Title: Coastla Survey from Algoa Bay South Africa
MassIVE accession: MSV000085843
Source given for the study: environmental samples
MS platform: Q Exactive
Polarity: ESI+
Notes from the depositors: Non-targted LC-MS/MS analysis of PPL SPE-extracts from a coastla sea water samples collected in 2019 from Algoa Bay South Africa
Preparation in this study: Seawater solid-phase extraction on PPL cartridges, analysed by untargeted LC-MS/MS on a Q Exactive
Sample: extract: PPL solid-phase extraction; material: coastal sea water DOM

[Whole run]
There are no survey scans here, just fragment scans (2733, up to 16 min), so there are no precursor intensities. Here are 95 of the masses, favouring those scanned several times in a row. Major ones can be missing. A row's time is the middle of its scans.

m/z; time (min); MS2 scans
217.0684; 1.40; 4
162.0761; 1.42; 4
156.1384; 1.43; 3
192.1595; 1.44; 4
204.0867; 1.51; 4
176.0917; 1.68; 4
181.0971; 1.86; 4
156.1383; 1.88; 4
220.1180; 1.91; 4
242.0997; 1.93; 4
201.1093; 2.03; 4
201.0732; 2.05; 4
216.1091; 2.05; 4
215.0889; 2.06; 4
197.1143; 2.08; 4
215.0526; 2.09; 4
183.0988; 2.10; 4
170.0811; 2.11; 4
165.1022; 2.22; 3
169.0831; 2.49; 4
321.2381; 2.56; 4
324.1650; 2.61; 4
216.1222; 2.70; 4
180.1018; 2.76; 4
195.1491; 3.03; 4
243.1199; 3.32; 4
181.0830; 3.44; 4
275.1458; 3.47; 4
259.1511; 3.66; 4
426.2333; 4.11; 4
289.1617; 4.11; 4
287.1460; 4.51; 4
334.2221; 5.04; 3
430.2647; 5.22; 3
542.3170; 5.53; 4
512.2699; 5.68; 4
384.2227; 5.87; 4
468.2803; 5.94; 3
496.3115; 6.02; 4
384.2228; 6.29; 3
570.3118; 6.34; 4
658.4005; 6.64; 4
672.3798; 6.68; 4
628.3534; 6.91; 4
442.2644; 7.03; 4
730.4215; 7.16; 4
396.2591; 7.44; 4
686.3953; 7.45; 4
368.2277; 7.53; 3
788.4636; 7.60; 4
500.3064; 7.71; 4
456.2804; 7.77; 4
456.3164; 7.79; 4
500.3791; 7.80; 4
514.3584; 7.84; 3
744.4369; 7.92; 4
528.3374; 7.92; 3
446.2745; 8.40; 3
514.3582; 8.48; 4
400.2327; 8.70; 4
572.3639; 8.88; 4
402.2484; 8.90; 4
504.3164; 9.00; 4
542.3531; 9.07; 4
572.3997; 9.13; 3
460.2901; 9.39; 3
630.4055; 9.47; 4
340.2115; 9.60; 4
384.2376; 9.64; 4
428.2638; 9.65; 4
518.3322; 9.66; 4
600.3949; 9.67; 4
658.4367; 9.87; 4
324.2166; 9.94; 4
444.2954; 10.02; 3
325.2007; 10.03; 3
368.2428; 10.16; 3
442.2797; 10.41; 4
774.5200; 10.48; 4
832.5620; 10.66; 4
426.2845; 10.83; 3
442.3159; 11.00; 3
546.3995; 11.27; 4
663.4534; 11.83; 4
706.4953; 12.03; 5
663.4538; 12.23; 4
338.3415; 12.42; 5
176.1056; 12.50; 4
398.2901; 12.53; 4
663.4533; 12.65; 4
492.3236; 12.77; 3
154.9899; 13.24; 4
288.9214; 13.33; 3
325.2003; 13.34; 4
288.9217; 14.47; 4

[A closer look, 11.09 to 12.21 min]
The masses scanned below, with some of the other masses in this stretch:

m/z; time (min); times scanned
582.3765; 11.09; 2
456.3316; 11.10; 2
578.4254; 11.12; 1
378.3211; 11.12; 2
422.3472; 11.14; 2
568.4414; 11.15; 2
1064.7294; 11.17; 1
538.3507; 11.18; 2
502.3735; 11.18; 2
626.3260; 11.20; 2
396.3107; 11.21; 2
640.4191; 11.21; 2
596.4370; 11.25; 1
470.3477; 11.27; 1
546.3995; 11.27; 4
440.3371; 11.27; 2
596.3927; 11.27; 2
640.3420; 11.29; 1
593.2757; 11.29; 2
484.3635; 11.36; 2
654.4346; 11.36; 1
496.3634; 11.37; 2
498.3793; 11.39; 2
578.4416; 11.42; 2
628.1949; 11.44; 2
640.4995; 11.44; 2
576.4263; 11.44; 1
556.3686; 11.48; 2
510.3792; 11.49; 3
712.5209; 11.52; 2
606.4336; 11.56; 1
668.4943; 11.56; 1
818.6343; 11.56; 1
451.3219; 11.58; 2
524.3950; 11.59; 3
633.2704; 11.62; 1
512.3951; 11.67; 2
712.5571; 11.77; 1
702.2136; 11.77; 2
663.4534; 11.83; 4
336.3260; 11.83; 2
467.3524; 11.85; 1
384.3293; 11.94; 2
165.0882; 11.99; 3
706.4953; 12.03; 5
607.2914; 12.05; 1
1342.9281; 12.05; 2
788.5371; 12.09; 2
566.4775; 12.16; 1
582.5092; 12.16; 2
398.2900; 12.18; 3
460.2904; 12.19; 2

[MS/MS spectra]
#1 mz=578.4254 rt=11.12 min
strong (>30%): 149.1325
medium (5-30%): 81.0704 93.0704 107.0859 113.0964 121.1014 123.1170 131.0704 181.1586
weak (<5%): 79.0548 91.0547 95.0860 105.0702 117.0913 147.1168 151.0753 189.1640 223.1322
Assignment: Tentative formulas, best first: C30H60NO9+, score 0.76. If C30H60NO9+: fragment formulas: 181.1586 C12H21O+, 149.1325 C11H17+, 131.0704 C6H11O3+, 123.1170 C9H15+, 121.1014 C9H13+, 113.0964 C7H13O+, 107.0859 C8H11+, 93.0704 C7H9+, 81.0704 C6H9+. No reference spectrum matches.

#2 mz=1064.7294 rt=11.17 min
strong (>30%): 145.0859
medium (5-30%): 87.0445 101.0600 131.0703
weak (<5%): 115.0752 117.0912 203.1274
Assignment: Low-mass fragments fit 145.0859 C7H13O3+, 131.0703 C6H11O3+, 101.0600 C5H9O2+, 87.0445 C4H7O2+. No confident formula. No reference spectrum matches.

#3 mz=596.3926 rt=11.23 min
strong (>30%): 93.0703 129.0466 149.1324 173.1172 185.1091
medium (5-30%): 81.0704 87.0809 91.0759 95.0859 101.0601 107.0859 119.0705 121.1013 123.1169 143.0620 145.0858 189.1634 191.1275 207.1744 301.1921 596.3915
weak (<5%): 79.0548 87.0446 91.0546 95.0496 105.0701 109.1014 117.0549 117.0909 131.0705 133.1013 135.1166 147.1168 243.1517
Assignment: Low-mass fragments fit 173.1172 C9H17O3+, 149.1324 C11H17+, 145.0858 C7H13O3+, 123.1169 C9H15+, 121.1013 C9H13+, 119.0705 C5H11O3+, 107.0859 C8H11+, 101.0601 C5H9O2+, 95.0859 C7H11+, 93.0703 C7H9+. Tentative formulas, best first: C29H59NO9P+, score 0.35. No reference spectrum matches.

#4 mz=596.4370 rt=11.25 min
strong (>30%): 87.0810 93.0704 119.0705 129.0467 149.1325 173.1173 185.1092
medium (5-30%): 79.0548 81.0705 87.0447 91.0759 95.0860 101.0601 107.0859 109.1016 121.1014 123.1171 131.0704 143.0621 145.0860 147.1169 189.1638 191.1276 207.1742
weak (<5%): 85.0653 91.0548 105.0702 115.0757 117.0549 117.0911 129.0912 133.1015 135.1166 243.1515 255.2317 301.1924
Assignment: Low-mass fragments fit 173.1173 C9H17O3+, 149.1325 C11H17+, 147.1169 C11H15+, 145.0860 C7H13O3+, 131.0704 C6H11O3+, 123.1171 C9H15+, 121.1014 C9H13+, 119.0705 C5H11O3+, 109.1016 C8H13+, 107.0859 C8H11+, 101.0601 C5H9O2+, 95.0860 C7H11+, 93.0704 C7H9+. No confident formula. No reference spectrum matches.

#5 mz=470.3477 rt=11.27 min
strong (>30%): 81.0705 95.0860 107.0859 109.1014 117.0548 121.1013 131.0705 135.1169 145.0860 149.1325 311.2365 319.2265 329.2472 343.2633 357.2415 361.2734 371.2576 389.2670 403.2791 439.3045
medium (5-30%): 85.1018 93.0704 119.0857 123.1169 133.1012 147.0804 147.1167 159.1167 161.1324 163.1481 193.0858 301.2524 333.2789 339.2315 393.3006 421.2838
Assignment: Best ion formula, uncertain: C26H48NO6+. This ion alone may not settle the call. Estimated probability 0.64.
Peaks: 81.0705 = C6H9+ | 85.1018 = C6H13+ | 93.0704 = C7H9+ | 95.0860 = C7H11+ | 107.0859 = C8H11+ | 109.1014 = C8H13+ | 117.0548 = C5H9O3+ | 119.0857 = C9H11+ | 121.1013 = C9H13+ | 123.1169 = C9H15+ | 131.0705 = C6H11O3+ | 133.1012 = C10H13+ | 135.1169 = C10H15+ | 145.0860 = C7H13O3+ | 147.0804 = C10H11O+ | 147.1167 = C11H15+ | 149.1325 = C11H17+ | 159.1167 = C12H15+ | 161.1324 = C12H17+ | 163.1481 = C12H19+ | 193.0858 = C11H13O3+ | 333.2789 = C22H37O2+ | 339.2315 = C23H31O2+ | 343.2633 = C23H35O2+ | 357.2415 = C23H33O3+ | 361.2734 = C23H37O3+ | 371.2576 = C24H35O3+ | 393.3006 = C24H41O4+ loss of C2H7NO2 | 439.3045 = C25H43O6+ loss of CH5N

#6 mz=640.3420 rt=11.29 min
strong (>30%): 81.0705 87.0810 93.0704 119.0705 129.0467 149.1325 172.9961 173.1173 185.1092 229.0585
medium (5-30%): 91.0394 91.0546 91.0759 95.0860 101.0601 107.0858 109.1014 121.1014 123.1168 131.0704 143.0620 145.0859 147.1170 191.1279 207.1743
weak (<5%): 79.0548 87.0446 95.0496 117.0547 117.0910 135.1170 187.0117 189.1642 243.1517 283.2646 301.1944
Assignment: Low-mass fragments fit 173.1173 C9H17O3+, 149.1325 C11H17+, 147.1170 C11H15+, 145.0859 C7H13O3+, 131.0704 C6H11O3+, 123.1168 C9H15+, 121.1014 C9H13+, 119.0705 C5H11O3+, 109.1014 C8H13+, 107.0858 C8H11+, 101.0601 C5H9O2+, 95.0860 C7H11+, 93.0704 C7H9+, 91.0546 C7H7+, 91.0394 C3H7O3+. No confident formula. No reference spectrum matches.

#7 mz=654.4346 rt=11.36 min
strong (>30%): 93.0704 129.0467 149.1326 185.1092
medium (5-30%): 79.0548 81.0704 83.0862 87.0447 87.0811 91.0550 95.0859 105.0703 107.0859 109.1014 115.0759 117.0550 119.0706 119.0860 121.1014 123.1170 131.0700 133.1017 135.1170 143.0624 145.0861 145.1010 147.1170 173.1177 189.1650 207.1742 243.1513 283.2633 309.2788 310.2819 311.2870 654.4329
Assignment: Low-mass fragments fit 173.1177 C9H17O3+, 149.1326 C11H17+, 147.1170 C11H15+, 145.1010 C11H13+, 145.0861 C7H13O3+, 135.1170 C10H15+, 131.0700 C6H11O3+, 123.1170 C9H15+, 121.1014 C9H13+, 119.0860 C9H11+, 119.0706 C5H11O3+, 117.0550 C5H9O3+, 115.0759 C6H11O2+, 109.1014 C8H13+, 107.0859 C8H11+, 105.0703 C8H9+, 95.0859 C7H11+, 93.0704 C7H9+. Tentative formulas, best first: C32H65NO10P+, score 0.47. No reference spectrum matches.

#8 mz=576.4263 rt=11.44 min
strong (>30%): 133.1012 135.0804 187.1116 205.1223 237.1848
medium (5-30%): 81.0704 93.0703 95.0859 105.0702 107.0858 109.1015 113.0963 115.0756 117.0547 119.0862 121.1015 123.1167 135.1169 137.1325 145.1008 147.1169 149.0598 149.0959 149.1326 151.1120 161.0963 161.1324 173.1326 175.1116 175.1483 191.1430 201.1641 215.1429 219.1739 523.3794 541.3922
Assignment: C34H58NO6+; most likely C34H54O6 as [M+NH4]+. No structure assigned. Estimated probability 0.84.
Peaks: 81.0704 = C6H9+ | 93.0703 = C7H9+ | 95.0859 = C7H11+ | 105.0702 = C8H9+ | 107.0858 = C8H11+ | 109.1015 = C8H13+ | 113.0963 = C7H13O+ | 115.0756 = C6H11O2+ | 117.0547 = C5H9O3+ | 119.0862 = C9H11+ | 121.1015 = C9H13+ | 123.1167 = C9H15+ | 133.1012 = C10H13+ | 135.0804 = C9H11O+ | 135.1169 = C10H15+ | 137.1325 = C10H17+ | 145.1008 = C11H13+ | 147.1169 = C11H15+ | 149.0598 = C9H9O2+ | 149.0959 = C10H13O+ | 149.1326 = C11H17+ | 151.1120 = C10H15O+ | 161.0963 = C11H13O+ | 161.1324 = C12H17+ | 173.1326 = C13H17+ | 175.1116 = C12H15O+ | 175.1483 = C13H19+ | 187.1116 = C13H15O+ | 191.1430 = C13H19O+ | 201.1641 = C15H21+ | 205.1223 = C13H17O2+ | 215.1429 = C15H19O+ | 219.1739 = C15H23O+ | 237.1848 = C15H25O2+ | 523.3794 = C34H51O4+ loss of 2 H2O + NH3

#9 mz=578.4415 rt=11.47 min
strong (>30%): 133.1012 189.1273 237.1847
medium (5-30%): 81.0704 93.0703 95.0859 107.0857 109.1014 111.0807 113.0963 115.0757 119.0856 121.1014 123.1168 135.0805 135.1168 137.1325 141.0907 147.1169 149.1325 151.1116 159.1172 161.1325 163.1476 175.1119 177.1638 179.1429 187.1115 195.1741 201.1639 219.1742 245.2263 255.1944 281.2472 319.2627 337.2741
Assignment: C34H60NO6+; most likely C34H56O6 as [M+NH4]+. No structure assigned. Estimated probability 0.81.
Peaks: 81.0704 = C6H9+ | 93.0703 = C7H9+ | 95.0859 = C7H11+ | 107.0857 = C8H11+ | 109.1014 = C8H13+ | 111.0807 = C7H11O+ | 113.0963 = C7H13O+ | 115.0757 = C6H11O2+ | 119.0856 = C9H11+ | 121.1014 = C9H13+ | 123.1168 = C9H15+ | 133.1012 = C10H13+ | 135.0805 = C9H11O+ | 135.1168 = C10H15+ | 137.1325 = C10H17+ | 141.0907 = C8H13O2+ | 147.1169 = C11H15+ | 149.1325 = C11H17+ | 151.1116 = C10H15O+ | 159.1172 = C12H15+ | 161.1325 = C12H17+ | 163.1476 = C12H19+ | 175.1119 = C12H15O+ | 177.1638 = C13H21+ | 179.1429 = C12H19O+ | 187.1115 = C13H15O+ | 189.1273 = C13H17O+ | 195.1741 = C13H23O+ | 201.1639 = C15H21+ | 219.1742 = C15H23O+ | 237.1847 = C15H25O2+ | 245.2263 = C18H29+ | 281.2472 = C18H33O2+ | 319.2627 = C21H35O2+ | 337.2741 = C21H37O3+

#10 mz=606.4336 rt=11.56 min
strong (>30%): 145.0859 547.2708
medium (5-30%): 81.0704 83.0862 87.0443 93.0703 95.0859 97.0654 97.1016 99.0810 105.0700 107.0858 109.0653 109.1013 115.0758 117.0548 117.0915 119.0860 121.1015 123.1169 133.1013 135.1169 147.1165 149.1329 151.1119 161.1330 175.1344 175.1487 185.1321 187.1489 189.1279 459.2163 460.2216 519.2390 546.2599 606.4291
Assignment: Low-mass fragments fit 151.1119 C10H15O+, 149.1329 C11H17+, 147.1165 C11H15+, 145.0859 C7H13O3+, 135.1169 C10H15+, 133.1013 C10H13+, 123.1169 C9H15+, 121.1015 C9H13+, 119.0860 C9H11+, 117.0915 C6H13O2+, 117.0548 C5H9O3+, 115.0758 C6H11O2+, 109.1013 C8H13+, 107.0858 C8H11+, 105.0700 C8H9+, 97.1016 C7H13+, 95.0859 C7H11+, 93.0703 C7H9+, 87.0443 C4H7O2+. No confident formula. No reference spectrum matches.

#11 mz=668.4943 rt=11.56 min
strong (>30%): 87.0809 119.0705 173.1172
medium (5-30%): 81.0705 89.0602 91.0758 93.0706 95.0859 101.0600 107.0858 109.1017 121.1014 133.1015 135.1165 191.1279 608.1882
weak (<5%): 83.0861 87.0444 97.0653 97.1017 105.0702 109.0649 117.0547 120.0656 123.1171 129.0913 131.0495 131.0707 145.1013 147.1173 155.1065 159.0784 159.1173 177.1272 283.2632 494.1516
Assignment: Low-mass fragments fit 173.1172 C9H17O3+, 135.1165 C10H15+, 133.1015 C10H13+, 121.1014 C9H13+, 119.0705 C5H11O3+, 109.1017 C8H13+, 107.0858 C8H11+, 101.0600 C5H9O2+, 95.0859 C7H11+, 91.0758 C4H11O2+. No confident formula. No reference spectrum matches.

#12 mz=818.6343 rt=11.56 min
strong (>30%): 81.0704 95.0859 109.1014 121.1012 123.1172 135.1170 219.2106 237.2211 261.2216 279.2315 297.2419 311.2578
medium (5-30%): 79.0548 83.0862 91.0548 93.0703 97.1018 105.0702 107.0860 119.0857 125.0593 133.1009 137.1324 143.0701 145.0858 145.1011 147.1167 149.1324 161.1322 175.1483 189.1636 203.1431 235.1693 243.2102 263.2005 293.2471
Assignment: Low-mass fragments fit 161.1322 C12H17+, 149.1324 C11H17+, 147.1167 C11H15+, 145.1011 C11H13+, 145.0858 C7H13O3+, 143.0701 C7H11O3+, 137.1324 C10H17+, 135.1170 C10H15+, 133.1009 C10H13+, 125.0593 C7H9O2+, 123.1172 C9H15+, 121.1012 C9H13+, 119.0857 C9H11+, 109.1014 C8H13+, 107.0860 C8H11+, 105.0702 C8H9+, 95.0859 C7H11+, 93.0703 C7H9+. No confident formula. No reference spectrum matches.

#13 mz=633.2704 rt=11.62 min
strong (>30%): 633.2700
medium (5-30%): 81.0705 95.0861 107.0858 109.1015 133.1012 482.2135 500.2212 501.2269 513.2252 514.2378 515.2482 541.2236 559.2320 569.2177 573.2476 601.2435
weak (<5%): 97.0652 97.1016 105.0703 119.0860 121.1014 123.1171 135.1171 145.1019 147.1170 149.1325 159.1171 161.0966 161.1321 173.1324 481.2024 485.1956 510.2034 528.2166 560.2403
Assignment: Precursor loses CH4O to 601.2435. Low-mass fragments fit 173.1324 C13H17+, 161.1321 C12H17+, 159.1171 C12H15+, 149.1325 C11H17+, 147.1170 C11H15+, 135.1171 C10H15+, 133.1012 C10H13+, 123.1171 C9H15+, 121.1014 C9H13+, 119.0860 C9H11+, 109.1015 C8H13+, 107.0858 C8H11+, 105.0703 C8H9+, 97.1016 C7H13+, 97.0652 C6H9O+. No confident formula. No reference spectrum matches.

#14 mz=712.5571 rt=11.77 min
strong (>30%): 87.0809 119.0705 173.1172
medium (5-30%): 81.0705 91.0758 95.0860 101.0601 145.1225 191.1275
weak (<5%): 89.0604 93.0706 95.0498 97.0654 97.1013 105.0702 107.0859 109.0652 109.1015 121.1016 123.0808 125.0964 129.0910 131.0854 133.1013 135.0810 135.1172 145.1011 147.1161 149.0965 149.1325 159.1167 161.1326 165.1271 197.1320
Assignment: Low-mass fragments fit 173.1172 C9H17O3+, 145.1225 C8H17O2+, 119.0705 C5H11O3+, 101.0601 C5H9O2+, 95.0860 C7H11+, 91.0758 C4H11O2+. No confident formula. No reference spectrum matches.

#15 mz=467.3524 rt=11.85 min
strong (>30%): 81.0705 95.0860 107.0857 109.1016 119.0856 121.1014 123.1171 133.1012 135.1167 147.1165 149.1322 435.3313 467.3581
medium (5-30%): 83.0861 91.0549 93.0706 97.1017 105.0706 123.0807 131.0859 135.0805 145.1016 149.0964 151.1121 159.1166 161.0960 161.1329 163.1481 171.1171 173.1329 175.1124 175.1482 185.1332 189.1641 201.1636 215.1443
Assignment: Low-mass fragments fit 173.1329 C13H17+, 171.1171 C13H15+, 163.1481 C12H19+, 161.1329 C12H17+, 159.1166 C12H15+, 151.1121 C10H15O+, 149.1322 C11H17+, 149.0964 C10H13O+, 147.1165 C11H15+, 145.1016 C11H13+, 135.1167 C10H15+, 135.0805 C9H11O+, 133.1012 C10H13+, 131.0859 C10H11+, 123.1171 C9H15+, 123.0807 C8H11O+, 121.1014 C9H13+, 119.0856 C9H11+, 109.1016 C8H13+, 107.0857 C8H11+, 97.1017 C7H13+, 95.0860 C7H11+. No confident formula. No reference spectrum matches.

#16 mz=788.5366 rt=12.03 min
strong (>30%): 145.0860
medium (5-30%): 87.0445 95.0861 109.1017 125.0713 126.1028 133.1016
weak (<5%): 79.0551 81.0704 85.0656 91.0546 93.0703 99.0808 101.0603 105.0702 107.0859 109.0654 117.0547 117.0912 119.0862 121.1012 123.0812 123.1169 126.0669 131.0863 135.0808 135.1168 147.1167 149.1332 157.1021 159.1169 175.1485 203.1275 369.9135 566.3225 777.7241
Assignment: Low-mass fragments fit 145.0860 C7H13O3+, 133.1016 C10H13+, 126.1028 C6H12N3+, 125.0713 C6H9N2O+, 109.1017 C8H13+, 87.0445 C4H7O2+. No confident formula. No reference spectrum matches.

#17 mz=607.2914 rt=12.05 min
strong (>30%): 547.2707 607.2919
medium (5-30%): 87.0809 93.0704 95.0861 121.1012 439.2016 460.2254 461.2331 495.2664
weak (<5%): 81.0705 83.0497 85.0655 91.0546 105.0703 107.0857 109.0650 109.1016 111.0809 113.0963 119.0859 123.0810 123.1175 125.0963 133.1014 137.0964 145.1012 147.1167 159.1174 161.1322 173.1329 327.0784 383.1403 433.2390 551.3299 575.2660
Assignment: Best ion formula, uncertain: C36H39N4O5+. This scan alone may not settle the call. Estimated probability 0.69.
Peaks: 81.0705 = C6H9+ | 83.0497 = C5H7O+ | 85.0655 = C5H9O+ | 87.0809 = C5H11O+ | 91.0546 = C7H7+ | 93.0704 = C7H9+ | 95.0861 = C7H11+ | 105.0703 = C8H9+ | 107.0857 = C8H11+ | 109.0650 = C7H9O+ | 109.1016 = C8H13+ | 111.0809 = C7H11O+ | 113.0963 = C7H13O+ | 119.0859 = C9H11+ | 121.1012 = C9H13+ | 123.0810 = C8H11O+ | 123.1175 = C9H15+ | 125.0963 = C8H13O+ | 133.1014 = C10H13+ | 137.0964 = C9H13O+ | 145.1012 = C11H13+ | 147.1167 = C11H15+ | 159.1174 = C12H15+ | 161.1322 = C12H17+ | 173.1329 = C13H17+ | 383.1403 = C24H19N2O3+ | 433.2390 = C29H29N4+ | 439.2016 = C28H27N2O3+ | 461.2331 = C30H29N4O+ | 495.2664 = C35H33N3+• | 547.2707 = C34H35N4O3+ loss of C2H4O2 | 575.2660 = C35H35N4O4+ loss of CH4O | 607.2919 = C36H39N4O5+ precursor

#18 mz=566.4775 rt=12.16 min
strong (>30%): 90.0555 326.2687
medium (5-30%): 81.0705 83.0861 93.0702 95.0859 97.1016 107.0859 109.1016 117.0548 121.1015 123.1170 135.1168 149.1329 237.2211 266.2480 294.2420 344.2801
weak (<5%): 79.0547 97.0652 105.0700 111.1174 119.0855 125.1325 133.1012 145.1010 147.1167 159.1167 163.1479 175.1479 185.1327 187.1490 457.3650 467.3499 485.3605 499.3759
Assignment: C34H64NO5+; most likely C34H63NO5 as [M+H]+. No structure assigned. Estimated probability 0.97.
Peaks: 81.0705 = C6H9+ | 83.0861 = C6H11+ | 90.0555 = C3H8NO2+ | 93.0702 = C7H9+ | 95.0859 = C7H11+ | 97.1016 = C7H13+ | 107.0859 = C8H11+ | 109.1016 = C8H13+ | 117.0548 = C5H9O3+ | 121.1015 = C9H13+ | 123.1170 = C9H15+ | 135.1168 = C10H15+ | 149.1329 = C11H17+ | 237.2211 = C16H29O+ | 266.2480 = C17H32NO+ | 294.2420 = C18H32NO2+ | 326.2687 = C19H36NO3+ | 344.2801 = C19H38NO4+
Structure candidates for C34H63NO5 [M+H]+, most likely first: COC(=O)CNC(=O)CC(CCCCCCCCCCC(C)C)OC(=O)CCC=CCCCCCCCC(C)C (in silico): 0.14 | not listed: 0.86

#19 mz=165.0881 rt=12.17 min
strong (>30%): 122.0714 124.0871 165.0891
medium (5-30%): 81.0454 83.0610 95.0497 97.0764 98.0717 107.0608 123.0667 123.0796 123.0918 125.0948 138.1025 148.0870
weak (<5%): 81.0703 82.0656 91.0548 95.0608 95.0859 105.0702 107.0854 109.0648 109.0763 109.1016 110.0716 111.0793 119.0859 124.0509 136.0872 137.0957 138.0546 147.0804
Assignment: Low-mass fragments fit 148.0870 C8H10N3+, 124.0871 C6H10N3+, 123.0918 C7H11N2+, 123.0667 C5H7N4+, 122.0714 C6H8N3+, 98.0717 C4H8N3+, 97.0764 C5H9N2+. No confident formula. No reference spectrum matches.

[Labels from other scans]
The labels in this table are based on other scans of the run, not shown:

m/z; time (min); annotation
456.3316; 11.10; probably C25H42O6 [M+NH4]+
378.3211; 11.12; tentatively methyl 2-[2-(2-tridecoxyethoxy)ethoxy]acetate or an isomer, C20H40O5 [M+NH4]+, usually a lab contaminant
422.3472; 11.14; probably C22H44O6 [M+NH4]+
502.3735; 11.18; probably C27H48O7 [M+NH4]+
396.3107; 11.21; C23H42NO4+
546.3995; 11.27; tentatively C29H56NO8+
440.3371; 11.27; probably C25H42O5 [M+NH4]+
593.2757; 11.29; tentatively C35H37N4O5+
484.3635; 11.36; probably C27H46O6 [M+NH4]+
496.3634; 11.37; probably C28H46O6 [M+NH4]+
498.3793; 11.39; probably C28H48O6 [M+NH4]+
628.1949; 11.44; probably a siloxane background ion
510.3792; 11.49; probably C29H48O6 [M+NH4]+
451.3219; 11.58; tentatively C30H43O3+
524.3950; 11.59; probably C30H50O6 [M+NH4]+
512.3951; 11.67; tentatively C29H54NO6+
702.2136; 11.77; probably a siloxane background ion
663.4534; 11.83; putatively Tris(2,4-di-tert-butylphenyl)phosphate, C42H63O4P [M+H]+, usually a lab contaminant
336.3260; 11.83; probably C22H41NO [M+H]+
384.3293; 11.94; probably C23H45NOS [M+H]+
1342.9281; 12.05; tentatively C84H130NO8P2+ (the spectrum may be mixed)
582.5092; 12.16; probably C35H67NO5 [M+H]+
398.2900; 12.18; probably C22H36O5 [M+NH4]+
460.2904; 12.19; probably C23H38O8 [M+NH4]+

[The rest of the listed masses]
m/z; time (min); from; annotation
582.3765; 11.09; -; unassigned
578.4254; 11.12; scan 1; unassigned
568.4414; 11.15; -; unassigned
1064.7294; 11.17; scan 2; unassigned
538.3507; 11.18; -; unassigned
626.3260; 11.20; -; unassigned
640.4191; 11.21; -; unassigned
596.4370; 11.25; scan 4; unassigned
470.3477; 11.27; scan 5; tentatively C26H48NO6+
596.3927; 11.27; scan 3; unassigned
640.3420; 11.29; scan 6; unassigned
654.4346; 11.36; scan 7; unassigned
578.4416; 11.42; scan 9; probably C34H56O6 [M+NH4]+
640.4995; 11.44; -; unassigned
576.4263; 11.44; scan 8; probably C34H54O6 [M+NH4]+
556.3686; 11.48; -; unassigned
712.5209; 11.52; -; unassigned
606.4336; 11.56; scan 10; unassigned
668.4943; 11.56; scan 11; unassigned
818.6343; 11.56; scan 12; unassigned
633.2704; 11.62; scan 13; unassigned
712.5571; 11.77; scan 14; unassigned
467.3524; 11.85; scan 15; unassigned
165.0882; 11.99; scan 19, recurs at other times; unassigned (perhaps background, or a peak's tail)
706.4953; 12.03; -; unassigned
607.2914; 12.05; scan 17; tentatively C36H39N4O5+
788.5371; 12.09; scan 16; unassigned
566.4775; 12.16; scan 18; probably C34H63NO5 [M+H]+